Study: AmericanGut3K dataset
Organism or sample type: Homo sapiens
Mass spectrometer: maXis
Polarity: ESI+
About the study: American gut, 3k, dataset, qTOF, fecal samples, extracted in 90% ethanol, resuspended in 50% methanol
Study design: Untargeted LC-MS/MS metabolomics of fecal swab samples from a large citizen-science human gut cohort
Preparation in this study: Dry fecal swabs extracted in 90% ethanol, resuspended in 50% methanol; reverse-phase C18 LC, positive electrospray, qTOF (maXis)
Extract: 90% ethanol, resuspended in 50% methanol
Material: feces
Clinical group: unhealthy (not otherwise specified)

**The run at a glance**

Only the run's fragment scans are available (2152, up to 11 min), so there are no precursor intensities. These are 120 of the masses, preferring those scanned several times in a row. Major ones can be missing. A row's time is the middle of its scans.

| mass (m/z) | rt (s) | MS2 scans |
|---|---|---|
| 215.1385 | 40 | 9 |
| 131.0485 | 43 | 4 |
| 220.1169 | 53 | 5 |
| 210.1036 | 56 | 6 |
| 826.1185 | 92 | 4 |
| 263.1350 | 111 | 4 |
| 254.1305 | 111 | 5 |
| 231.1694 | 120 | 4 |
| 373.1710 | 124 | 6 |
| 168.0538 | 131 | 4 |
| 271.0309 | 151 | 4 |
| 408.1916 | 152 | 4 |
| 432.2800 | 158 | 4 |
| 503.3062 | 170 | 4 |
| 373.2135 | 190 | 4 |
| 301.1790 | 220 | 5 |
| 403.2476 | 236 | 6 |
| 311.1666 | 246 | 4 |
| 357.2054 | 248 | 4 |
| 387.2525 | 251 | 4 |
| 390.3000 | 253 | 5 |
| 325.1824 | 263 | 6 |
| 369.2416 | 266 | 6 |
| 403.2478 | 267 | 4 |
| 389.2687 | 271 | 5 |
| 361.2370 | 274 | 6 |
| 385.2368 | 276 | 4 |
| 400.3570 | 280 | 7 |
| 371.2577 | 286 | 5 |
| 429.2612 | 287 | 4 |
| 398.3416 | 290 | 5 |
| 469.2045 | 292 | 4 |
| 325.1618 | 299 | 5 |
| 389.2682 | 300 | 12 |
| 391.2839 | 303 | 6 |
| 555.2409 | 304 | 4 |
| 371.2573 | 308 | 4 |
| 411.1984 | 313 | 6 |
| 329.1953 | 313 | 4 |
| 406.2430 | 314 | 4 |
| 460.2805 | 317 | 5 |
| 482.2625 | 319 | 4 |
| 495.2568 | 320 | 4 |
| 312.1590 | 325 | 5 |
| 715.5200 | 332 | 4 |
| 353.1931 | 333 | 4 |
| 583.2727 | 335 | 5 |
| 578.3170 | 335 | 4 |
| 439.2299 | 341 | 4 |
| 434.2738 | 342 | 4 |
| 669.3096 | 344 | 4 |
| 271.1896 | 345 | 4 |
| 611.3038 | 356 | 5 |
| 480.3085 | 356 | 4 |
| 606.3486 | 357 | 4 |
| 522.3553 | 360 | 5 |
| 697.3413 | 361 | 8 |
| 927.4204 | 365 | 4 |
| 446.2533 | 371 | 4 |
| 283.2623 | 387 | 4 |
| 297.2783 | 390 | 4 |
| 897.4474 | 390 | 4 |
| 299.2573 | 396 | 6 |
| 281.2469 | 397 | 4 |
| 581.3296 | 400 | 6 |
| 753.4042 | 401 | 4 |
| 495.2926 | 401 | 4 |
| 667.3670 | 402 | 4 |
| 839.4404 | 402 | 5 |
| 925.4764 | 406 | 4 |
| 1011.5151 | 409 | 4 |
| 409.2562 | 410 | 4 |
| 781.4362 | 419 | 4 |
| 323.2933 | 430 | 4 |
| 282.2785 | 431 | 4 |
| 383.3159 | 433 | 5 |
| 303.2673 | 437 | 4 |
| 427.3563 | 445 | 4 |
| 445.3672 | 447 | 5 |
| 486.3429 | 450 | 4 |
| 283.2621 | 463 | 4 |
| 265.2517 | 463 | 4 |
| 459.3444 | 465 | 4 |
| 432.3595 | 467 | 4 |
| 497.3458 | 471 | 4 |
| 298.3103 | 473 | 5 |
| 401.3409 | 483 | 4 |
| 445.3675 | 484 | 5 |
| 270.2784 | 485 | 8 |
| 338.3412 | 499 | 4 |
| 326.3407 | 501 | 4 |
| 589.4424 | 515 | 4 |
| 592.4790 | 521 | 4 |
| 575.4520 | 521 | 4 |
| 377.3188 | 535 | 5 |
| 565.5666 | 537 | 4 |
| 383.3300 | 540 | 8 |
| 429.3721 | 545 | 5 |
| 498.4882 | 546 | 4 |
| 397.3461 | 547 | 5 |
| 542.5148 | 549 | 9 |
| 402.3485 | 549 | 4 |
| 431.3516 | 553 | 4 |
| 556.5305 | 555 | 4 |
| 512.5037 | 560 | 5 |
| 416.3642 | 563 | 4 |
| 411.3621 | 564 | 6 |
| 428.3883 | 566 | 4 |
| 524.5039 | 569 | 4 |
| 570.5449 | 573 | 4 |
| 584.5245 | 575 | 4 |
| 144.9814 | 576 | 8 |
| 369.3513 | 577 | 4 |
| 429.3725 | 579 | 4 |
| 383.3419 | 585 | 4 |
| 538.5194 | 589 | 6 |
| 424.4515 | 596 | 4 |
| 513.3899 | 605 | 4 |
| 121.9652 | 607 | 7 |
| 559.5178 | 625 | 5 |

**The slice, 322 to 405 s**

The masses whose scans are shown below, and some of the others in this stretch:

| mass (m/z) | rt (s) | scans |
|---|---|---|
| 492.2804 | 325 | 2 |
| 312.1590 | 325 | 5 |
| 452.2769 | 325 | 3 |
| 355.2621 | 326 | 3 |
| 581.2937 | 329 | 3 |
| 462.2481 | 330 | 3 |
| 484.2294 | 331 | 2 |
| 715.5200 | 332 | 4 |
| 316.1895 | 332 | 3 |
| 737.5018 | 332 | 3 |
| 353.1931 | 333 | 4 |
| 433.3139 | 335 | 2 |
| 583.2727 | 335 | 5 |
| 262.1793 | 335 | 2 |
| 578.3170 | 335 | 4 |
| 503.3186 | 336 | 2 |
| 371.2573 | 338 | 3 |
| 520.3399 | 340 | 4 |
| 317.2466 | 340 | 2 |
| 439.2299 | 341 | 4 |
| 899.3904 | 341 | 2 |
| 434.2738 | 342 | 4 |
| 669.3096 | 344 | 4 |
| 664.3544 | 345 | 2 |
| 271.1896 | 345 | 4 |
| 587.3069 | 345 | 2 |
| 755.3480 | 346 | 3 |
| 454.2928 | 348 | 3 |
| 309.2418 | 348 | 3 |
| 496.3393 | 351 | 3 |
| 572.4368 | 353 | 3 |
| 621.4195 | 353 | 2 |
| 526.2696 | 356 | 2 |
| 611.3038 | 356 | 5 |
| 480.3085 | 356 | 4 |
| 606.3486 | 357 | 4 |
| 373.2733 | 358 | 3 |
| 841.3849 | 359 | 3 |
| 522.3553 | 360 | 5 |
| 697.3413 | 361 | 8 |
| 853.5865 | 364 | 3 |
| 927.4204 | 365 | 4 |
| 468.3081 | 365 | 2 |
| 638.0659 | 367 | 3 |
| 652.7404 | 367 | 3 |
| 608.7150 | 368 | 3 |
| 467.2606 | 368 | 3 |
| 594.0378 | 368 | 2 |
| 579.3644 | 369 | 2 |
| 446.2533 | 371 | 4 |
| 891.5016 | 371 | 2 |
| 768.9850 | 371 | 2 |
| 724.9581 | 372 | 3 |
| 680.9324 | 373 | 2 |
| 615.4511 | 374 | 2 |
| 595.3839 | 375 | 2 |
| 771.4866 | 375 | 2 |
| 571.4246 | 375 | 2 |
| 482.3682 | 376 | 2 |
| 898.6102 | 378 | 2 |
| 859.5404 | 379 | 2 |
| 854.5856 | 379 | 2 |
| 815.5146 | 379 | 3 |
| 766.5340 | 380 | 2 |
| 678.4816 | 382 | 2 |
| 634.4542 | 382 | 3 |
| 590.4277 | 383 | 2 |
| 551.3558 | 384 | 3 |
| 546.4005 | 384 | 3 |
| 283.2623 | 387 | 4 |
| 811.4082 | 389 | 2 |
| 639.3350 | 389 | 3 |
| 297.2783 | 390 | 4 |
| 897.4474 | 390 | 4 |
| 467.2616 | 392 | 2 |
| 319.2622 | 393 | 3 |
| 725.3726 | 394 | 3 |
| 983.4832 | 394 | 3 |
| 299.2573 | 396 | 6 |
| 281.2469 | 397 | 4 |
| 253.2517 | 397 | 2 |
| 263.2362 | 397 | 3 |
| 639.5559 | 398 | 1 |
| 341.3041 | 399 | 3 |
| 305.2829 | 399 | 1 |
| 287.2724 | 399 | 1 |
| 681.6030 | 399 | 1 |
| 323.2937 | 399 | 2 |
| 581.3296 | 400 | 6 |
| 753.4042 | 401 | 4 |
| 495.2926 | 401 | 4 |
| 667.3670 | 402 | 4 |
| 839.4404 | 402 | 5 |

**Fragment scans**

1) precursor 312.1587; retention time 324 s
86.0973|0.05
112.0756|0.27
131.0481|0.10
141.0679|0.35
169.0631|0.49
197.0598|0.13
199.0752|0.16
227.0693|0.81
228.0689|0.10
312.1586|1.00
[M+H]+ of C19H21NO3, probably Piperettine, O=C(C=CC=CC=Cc1ccc2c(c1)OCO2)N1CCCCC1. Estimated probability 0.70.
Structure candidates for C19H21NO3 [M+H]+, most likely first:
Piperettine, O=C(C=CC=CC=Cc1ccc2c(c1)OCO2)N1CCCCC1 0.70
none of these 0.30

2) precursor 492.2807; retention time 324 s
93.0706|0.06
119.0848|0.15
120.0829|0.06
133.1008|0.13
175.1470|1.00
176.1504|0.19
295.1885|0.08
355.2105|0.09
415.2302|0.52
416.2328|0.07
C23H42NO10+; most likely C23H38O10 as [M+NH4]+. No structure assigned. Estimated probability 0.83. Class: Carboxylic acids and derivatives.
Structure candidates for C23H38O10 [M+NH4]+, most likely first:
(4,6,7,9-tetraacetyloxy-5-propyldecan-2-yl) acetate, CCCC(C(CC(C)OC(C)=O)OC(C)=O)C(OC(C)=O)C(CC(C)OC(C)=O)OC(C)=O 0.09
CCCC(CC(CC(CC(CC(C)OC(C)=O)OC(C)=O)OC(C)=O)OC(C)=O)OC(C)=O (in silico) 0.05
none of these 0.86

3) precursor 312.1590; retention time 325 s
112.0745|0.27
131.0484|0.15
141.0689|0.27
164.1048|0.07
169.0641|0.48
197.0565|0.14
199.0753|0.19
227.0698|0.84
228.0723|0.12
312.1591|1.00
[M+H]+ of C19H21NO3, probably Piperettine, O=C(C=CC=CC=Cc1ccc2c(c1)OCO2)N1CCCCC1. Estimated probability 0.71.
Structure candidates for C19H21NO3 [M+H]+, most likely first:
Piperettine, O=C(C=CC=CC=Cc1ccc2c(c1)OCO2)N1CCCCC1 0.71
none of these 0.29

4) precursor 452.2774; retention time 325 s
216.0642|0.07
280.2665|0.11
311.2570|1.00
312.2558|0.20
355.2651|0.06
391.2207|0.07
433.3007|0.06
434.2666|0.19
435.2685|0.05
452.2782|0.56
Lipid: LPE 16:1 (C21H42NO7P, [M+H]+).

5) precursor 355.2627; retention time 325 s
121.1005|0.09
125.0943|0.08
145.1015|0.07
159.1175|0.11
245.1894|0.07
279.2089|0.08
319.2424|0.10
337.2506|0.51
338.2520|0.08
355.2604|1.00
Assigned ions: 337.2506 C24H33O+, 279.2089 C21H27+, 125.0943 C8H13O+, 121.1005 C9H13+. Ion formula C24H35O2+; adduct and structure open. Estimated probability 0.99.

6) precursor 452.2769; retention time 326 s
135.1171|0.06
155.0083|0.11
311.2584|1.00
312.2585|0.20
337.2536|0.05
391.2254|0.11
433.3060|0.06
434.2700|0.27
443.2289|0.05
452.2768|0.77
Fragment formulas: 311.2584 C19H35O3+, 135.1171 C10H15+. Level 3: LPE 16:1 | C21H42NO7P | [M+H]+.

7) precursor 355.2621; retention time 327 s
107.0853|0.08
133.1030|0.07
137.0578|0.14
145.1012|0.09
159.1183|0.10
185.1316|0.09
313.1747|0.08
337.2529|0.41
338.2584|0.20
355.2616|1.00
Peaks explained: 337.2529 C24H33O+, 185.1316 C14H17+, 145.1012 C11H13+. Ion formula C24H35O2+; adduct and structure open. Estimated probability 0.99.

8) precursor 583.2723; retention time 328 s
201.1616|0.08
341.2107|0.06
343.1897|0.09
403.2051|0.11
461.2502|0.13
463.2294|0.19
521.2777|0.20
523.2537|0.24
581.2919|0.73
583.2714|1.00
Neutral losses: C6H12O6 to 403.2051. Tentative composition C27H44NaO12+. A better scan would help confirm this.

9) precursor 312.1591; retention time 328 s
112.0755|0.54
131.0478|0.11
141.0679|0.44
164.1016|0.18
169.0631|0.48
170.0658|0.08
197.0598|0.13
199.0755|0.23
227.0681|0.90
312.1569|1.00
[M+H]+ of C19H21NO3; best candidate, uncertain: Piperettine, O=C(C=CC=CC=Cc1ccc2c(c1)OCO2)N1CCCCC1. Estimated probability 0.70.
Structure candidates for C19H21NO3 [M+H]+, most likely first:
Piperettine, O=C(C=CC=CC=Cc1ccc2c(c1)OCO2)N1CCCCC1 0.70
none of these 0.30

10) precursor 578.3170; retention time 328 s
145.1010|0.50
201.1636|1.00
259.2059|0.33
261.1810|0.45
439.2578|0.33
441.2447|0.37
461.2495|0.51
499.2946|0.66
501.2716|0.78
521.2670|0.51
Tentative composition C27H48NO12+.

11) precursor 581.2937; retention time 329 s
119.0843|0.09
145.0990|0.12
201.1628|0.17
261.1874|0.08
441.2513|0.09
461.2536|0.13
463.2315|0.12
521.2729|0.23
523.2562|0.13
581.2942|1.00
Neutral losses: C2H4O2 to 521.2729. Tentative composition C30H45O11+.

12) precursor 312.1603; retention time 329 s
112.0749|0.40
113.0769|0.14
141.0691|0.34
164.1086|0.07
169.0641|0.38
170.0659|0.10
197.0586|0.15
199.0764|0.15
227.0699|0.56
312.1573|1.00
Fragments: 227.0699 C14H11O3+, 169.0641 C12H9O+, 141.0691 C11H9+, 112.0749 C6H10NO+. [M+H]+ of C19H21NO3; best candidate, uncertain: Piperettine, O=C(C=CC=CC=Cc1ccc2c(c1)OCO2)N1CCCCC1. Estimated probability 0.70. Class: Benzodioxoles.
Structure candidates for C19H21NO3 [M+H]+, most likely first:
Piperettine, O=C(C=CC=CC=Cc1ccc2c(c1)OCO2)N1CCCCC1 0.70
none of these 0.30

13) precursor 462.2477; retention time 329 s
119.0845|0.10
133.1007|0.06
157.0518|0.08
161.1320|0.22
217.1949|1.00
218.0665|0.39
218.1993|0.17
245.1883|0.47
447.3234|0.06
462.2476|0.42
By mass alone: 161.1320 C12H17+, 133.1007 C10H13+, 119.0845 C9H11+. No formula scored well. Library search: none.

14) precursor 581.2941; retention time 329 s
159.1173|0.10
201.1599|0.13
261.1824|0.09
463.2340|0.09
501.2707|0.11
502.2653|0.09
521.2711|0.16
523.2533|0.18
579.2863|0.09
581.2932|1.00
Neutral losses: C2H4O2 to 521.2711. Tentative composition C30H45O11+. A better scan would help confirm this.

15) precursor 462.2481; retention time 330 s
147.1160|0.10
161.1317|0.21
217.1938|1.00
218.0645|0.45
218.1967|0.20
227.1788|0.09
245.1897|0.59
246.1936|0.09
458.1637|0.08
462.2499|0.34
By mass alone: 161.1317 C12H17+, 147.1160 C11H15+. No formula scored well. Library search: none.

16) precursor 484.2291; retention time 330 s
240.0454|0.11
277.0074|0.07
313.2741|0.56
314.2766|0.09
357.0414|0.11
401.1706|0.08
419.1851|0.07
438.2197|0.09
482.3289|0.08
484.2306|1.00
Neutral losses: CH2O2 to 438.2197. No formula scored well. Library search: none.

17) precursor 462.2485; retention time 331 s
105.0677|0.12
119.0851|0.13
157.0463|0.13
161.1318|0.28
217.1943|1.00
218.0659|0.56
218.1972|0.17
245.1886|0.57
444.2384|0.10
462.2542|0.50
By mass alone: 161.1318 C12H17+, 119.0851 C9H11+. No formula scored well. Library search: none.

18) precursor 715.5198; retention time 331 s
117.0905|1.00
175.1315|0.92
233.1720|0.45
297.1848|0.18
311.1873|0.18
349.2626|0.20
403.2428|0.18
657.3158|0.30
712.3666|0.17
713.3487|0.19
Tentative composition C36H75O13+. Estimated probability 0.88.

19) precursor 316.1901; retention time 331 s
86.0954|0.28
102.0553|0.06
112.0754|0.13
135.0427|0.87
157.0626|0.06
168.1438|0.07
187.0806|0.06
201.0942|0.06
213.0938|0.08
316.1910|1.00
C19H26NO3+; most likely C19H25NO3 as [M+H]+. No structure assigned. Estimated probability 0.92.
Structure candidates for C19H25NO3 [M+H]+, most likely first:
piperettine, O=C(CCCCC=Cc1ccc2c(c1)OCO2)N1CCCCC1 0.20
none of these 0.80

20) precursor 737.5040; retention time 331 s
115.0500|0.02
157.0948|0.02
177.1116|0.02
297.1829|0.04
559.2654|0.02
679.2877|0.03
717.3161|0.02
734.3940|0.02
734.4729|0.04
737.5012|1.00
Tentative composition C36H74NaO13+. This ion alone may not settle the call.

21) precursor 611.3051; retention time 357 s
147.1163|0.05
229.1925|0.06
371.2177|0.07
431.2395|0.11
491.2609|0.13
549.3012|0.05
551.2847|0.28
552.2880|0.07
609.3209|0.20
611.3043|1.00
Neutral losses: C6H12O6 to 431.2395. Tentative composition C29H48NaO12+. A better scan would help confirm this. Estimated probability 0.87.

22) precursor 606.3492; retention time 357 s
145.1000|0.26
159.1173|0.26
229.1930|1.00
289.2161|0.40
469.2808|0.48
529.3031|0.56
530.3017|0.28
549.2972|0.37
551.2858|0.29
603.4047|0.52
Tentative composition C29H52NO12+. This ion alone may not settle the call. Estimated probability 0.69.

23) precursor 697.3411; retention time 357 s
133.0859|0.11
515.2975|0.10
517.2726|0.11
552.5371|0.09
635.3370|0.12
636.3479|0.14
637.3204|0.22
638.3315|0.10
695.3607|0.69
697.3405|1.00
Neutral losses: C2H4O2 to 637.3204, C6H12O6 to 517.2726. Tentative composition C33H54NaO14+. A better scan would help confirm this. Estimated probability 0.78.

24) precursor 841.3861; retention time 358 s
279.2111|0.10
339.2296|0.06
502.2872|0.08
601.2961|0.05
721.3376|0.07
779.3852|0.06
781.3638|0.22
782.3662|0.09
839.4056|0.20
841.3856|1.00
Neutral losses: C2H4O2 to 781.3638. Tentative composition C41H54N8NaO10+. A better scan would help confirm this. Estimated probability 0.79.

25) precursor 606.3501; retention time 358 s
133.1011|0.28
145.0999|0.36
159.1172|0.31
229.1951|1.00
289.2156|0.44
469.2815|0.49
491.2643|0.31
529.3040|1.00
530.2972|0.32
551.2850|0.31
Tentative composition C29H52NO12+. A better scan would help confirm this. Estimated probability 0.86.

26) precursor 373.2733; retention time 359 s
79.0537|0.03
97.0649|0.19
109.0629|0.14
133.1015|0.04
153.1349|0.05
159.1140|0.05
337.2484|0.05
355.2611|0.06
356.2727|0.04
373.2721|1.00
Neutral losses: H2O to 355.2611. Ion formula C24H37O3+; adduct and structure open.

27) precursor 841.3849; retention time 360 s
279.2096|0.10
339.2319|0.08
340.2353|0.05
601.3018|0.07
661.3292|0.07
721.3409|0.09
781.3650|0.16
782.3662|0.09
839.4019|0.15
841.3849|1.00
Tentative composition C41H54N8NaO10+. A better scan would help confirm this. Estimated probability 0.79.

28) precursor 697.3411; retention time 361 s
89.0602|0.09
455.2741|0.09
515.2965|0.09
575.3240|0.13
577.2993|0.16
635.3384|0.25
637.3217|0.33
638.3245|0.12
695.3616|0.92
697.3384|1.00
Tentative composition C33H54NaO14+. A better scan would help confirm this. Estimated probability 0.80.

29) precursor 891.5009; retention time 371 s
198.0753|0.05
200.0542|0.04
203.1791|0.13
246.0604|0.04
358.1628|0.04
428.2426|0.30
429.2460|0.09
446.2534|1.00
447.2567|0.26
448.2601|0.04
[2M+H]+ of C25H35NO6; best candidate, uncertain: CC=C(C)C1C=CC2CC(C)CC(C)C2C1C(O)=C1C(=O)NC(CC(C)(O)C(=O)O)C1=O. This ion alone may not settle the call. Estimated probability 0.52.

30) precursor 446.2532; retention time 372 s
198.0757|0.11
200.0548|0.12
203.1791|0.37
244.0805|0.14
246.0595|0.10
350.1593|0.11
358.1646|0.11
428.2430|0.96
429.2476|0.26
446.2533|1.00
Elutes with scan 29, and together they fit one molecule, C25H35NO6, as [2M+H]+ there and [M+H]+ here. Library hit: CC=C(C)C1C=CC2CC(C)CC(C)C2C1C(O)=C1C(=O)NC(CC(C)(O)C(=O)O)C1=O; C25H35NO6; [M+H]+.

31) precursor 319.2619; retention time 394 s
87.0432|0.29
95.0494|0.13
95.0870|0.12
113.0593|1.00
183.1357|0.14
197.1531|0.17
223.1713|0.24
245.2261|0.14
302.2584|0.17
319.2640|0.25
Assigned ions: 245.2261 C18H29+, 197.1531 C12H21O2+, 183.1357 C11H19O2+, 113.0593 C6H9O2+, 95.0494 C6H7O+, 87.0432 C4H7O2+. Tentative composition C21H35O2+. Estimated probability 0.68.
Structure candidates for C21H34O2 [M+H]+, most likely first:
3alpha-hydroxy-5alpha-pregnan-20-one, CC(=O)C1CCC2C3CCC4CC(O)CCC4(C)C3CCC12C 0.25
CC1CC(=O)CC2CCC3C(CCC4(C)C3CCC4(C)O)C12C 0.04
CC(=O)OC1CCC2C3CCC4CCCCC4(C)C3CCC12C 0.04
none of these 0.67

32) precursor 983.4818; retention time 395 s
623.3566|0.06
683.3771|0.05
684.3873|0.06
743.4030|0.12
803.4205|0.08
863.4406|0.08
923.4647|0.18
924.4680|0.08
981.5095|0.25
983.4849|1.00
No formula scored well. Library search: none.

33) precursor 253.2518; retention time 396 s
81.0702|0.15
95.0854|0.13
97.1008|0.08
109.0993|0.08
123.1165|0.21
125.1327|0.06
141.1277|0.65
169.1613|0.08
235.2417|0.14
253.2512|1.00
Ion formula C17H33O+; adduct and structure open. A better scan would help confirm this.

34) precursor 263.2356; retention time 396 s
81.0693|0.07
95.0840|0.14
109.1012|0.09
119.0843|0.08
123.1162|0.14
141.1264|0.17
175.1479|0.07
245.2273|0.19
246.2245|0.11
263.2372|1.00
Ion formula C18H31O+; adduct and structure open. Estimated probability 0.97.

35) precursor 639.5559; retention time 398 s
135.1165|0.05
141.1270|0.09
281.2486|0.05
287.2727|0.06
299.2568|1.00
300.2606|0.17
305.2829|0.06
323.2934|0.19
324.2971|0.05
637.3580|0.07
Tentative composition C39H75O6+.

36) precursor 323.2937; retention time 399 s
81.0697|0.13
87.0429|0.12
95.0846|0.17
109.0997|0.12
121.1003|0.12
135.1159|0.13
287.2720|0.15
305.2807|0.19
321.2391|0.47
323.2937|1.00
Neutral losses: H2O to 305.2807, 2 H2O to 287.2720. Ion formula C21H39O2+; adduct and structure open. A better scan would help confirm this. Estimated probability 0.96.

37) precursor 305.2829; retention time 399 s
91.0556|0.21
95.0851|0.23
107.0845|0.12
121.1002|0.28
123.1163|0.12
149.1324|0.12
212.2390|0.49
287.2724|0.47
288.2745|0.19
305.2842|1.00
Neutral losses: H2O to 287.2724. Ion formula C21H37O+; adduct and structure open. Estimated probability 0.95.
Structure candidates for C21H36O [M+H]+, most likely first:
CCC1CCC2C3CCC4CC(O)CCC4(C)C3CCC12C 0.14
CC1CCC2(C)C(CCC3C2CC(O)C2(C)C(C)CCC32)C1 0.08
CC1CC2C3CCC4CC(C)C(O)CC4(C)C3CCC2(C)C1 0.07
none of these 0.71

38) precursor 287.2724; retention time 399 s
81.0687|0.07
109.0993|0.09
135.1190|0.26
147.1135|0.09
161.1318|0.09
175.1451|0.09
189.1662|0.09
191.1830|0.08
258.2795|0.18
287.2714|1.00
Ion formula C21H35+; adduct and structure open. A better scan would help confirm this.

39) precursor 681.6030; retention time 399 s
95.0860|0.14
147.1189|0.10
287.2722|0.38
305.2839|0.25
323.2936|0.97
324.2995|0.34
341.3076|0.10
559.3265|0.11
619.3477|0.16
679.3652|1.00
Assigned ions: 323.2936 C21H39O2+, 305.2839 C21H37O+, 287.2722 C21H35+, 95.0860 C7H11+. Tentative composition C42H81O6+. Estimated probability 0.58.

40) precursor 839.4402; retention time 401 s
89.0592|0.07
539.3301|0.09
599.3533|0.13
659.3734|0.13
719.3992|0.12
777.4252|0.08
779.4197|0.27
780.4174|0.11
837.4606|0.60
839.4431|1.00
Neutral losses: C2H4O2 to 779.4197, C6H12O6 to 659.3734. By mass alone: 89.0592 C4H9O2+. No formula scored well. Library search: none.

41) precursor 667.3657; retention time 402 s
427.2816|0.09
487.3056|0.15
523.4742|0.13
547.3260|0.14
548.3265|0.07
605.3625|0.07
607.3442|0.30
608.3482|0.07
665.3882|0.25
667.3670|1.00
Neutral losses: C2H4O2 to 607.3442. No formula scored well. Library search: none.

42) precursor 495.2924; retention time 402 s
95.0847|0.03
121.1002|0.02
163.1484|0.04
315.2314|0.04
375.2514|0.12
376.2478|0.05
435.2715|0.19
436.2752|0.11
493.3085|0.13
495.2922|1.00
Neutral losses: C2H4O2 to 435.2715. Assigned ions: 375.2514 C23H35O4+, 121.1002 C9H13+, 95.0847 C7H11+. Tentative composition C25H44NaO8+. Estimated probability 0.56.

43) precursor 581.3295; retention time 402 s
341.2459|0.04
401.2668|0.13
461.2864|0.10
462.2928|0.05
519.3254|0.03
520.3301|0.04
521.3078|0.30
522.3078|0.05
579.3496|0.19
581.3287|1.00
Neutral losses: C2H4O2 to 521.3078, C6H12O6 to 401.2668. Tentative composition C31H49O10+. A better scan would help confirm this. Estimated probability 0.66.

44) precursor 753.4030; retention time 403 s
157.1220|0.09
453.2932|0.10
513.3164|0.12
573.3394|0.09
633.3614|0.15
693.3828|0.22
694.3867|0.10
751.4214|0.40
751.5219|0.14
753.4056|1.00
Neutral losses: C6H12O6 to 573.3394. By mass alone: 157.1220 C9H17O2+. No formula scored well. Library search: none.

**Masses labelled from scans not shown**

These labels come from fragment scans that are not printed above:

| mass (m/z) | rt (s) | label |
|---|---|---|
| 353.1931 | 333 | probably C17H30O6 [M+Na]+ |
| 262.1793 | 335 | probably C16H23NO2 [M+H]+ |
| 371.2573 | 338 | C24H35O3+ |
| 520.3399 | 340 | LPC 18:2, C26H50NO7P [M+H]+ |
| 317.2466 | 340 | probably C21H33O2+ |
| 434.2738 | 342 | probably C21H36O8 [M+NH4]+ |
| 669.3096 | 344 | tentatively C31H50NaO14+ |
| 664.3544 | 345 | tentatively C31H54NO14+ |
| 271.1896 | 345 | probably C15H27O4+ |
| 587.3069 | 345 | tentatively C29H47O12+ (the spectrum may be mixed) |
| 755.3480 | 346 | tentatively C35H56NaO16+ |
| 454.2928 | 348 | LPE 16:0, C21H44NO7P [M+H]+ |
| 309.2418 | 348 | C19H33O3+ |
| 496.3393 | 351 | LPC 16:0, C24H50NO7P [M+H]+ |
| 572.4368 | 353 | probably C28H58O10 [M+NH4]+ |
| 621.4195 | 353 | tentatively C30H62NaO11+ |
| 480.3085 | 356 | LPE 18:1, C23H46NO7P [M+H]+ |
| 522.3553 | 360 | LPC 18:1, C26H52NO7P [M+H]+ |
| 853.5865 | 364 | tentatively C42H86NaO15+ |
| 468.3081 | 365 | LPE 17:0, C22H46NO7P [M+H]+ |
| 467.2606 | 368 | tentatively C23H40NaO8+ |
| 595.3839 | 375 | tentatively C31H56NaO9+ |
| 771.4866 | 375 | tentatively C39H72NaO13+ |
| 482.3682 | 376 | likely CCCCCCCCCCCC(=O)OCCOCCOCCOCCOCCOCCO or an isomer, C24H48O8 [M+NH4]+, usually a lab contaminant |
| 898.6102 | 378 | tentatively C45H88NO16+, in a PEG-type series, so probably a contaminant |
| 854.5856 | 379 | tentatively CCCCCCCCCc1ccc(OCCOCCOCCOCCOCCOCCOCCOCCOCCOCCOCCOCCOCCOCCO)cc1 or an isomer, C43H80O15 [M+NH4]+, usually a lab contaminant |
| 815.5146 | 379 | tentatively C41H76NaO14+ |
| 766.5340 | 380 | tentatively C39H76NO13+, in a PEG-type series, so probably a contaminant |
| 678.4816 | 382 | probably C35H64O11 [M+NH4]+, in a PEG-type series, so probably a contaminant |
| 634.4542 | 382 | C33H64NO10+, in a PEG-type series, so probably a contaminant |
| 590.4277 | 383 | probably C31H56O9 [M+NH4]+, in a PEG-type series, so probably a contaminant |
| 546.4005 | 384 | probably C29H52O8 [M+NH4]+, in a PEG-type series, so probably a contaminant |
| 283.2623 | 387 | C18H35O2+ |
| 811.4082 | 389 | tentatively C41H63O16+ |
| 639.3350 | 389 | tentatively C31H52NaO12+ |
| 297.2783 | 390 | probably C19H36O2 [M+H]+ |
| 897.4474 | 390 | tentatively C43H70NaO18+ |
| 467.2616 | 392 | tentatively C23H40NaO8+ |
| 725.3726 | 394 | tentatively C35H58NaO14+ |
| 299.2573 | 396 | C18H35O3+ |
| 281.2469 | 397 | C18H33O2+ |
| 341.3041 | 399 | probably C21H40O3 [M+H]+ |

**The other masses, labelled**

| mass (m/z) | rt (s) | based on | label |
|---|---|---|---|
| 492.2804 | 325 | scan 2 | probably C23H38O10 [M+NH4]+ |
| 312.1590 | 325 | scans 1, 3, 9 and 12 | likely Piperettine, C19H21NO3 [M+H]+ |
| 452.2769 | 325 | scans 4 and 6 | LPE 16:1, C21H42NO7P [M+H]+ |
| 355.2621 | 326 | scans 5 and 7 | C24H35O2+ |
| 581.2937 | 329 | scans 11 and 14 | tentatively C30H45O11+ |
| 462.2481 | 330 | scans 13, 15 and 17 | unassigned |
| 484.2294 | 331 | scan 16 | unassigned |
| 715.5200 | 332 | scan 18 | tentatively C36H75O13+ |
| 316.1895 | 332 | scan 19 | probably C19H25NO3 [M+H]+ |
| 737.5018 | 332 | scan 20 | tentatively C36H74NaO13+ |
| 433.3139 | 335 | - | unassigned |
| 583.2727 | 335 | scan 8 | tentatively C27H44NaO12+ |
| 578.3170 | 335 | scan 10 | tentatively C27H48NO12+ |
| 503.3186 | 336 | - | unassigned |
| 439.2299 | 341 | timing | probably [M+Na]+ of the molecule that gives 434.2738 (C21H36O8) |
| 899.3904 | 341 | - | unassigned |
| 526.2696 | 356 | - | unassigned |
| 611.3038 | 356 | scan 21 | tentatively C29H48NaO12+ |
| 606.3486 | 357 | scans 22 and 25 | tentatively C29H52NO12+ |
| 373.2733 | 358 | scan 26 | probably C24H37O3+ |
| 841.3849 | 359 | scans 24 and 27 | tentatively C41H54N8NaO10+ |
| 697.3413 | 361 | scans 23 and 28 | tentatively C33H54NaO14+ |
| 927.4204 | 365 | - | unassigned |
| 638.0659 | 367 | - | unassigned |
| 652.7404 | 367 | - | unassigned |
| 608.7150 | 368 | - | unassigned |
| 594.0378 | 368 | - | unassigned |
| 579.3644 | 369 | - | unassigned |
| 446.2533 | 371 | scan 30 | putatively CC=C(C)C1C=CC2CC(C)CC(C)C2C1C(O)=C1C(=O)NC(CC(C)(O)C(=O)O)C1=O, C25H35NO6 [M+H]+ |
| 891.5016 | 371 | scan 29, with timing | probably [2M+H]+ of the molecule that gives 446.2533 (C25H35NO6) |
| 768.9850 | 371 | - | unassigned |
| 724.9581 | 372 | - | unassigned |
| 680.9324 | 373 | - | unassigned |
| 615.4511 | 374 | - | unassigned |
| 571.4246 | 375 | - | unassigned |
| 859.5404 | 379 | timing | probably [M+Na]+ of the molecule that gives 854.5856 (C43H80O15), usually a lab contaminant |
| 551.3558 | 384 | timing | probably [M+Na]+ of the molecule that gives 546.4005 (C29H52O8), in a PEG-type series, so probably a contaminant |
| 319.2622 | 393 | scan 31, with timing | tentatively C21H35O2+, though it may just be [M+Na]+ of the molecule that gives 297.2783 (C19H36O2) |
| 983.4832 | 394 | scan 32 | unassigned |
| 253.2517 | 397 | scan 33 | probably C17H33O+ |
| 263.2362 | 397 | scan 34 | C18H31O+ |
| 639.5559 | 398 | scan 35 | tentatively C39H75O6+ |
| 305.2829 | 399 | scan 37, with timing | probably [M+H-2H2O]+ of the molecule that gives 341.3041 (C21H40O3) |
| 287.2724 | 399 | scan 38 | probably C21H35+ |
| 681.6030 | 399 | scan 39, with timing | probably [2M+H]+ of the molecule that gives 341.3041 (C21H40O3) |
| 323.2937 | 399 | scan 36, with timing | probably [M+H-H2O]+ of the molecule that gives 341.3041 (C21H40O3) |
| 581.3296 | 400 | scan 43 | tentatively C31H49O10+ |
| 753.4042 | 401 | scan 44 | unassigned |
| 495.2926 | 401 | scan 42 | tentatively C25H44NaO8+ |
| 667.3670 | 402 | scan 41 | unassigned |
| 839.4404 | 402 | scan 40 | unassigned |

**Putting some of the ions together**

- At 342 s, 2 masses probably come from one molecule, C21H36O8: 434.2738 [M+NH4]+ and 439.2299 [M+Na]+.
- At 371 s, 2 masses probably come from one molecule, putatively CC=C(C)C1C=CC2CC(C)CC(C)C2C1C(O)=C1C(=O)NC(CC(C)(O)C(=O)O)C1=O (C25H35NO6): 446.2533 [M+H]+ and 891.5016 [2M+H]+.
- At 379 s, 2 masses probably come from one molecule, tentatively CCCCCCCCCc1ccc(OCCOCCOCCOCCOCCOCCOCCOCCOCCOCCOCCOCCOCCOCCO)cc1 or an isomer (C43H80O15), usually a lab contaminant: 854.5856 [M+NH4]+ and 859.5404 [M+Na]+.
- At 384 s, 2 masses probably come from one molecule, C29H52O8, in a PEG-type series, so probably a contaminant: 546.4005 [M+NH4]+ and 551.3558 [M+Na]+.
- At 399 s, 4 masses probably come from one molecule, C21H40O3: 341.3041 [M+H]+, 323.2937 [M+H-H2O]+, 305.2829 [M+H-2H2O]+ and 681.6030 [2M+H]+.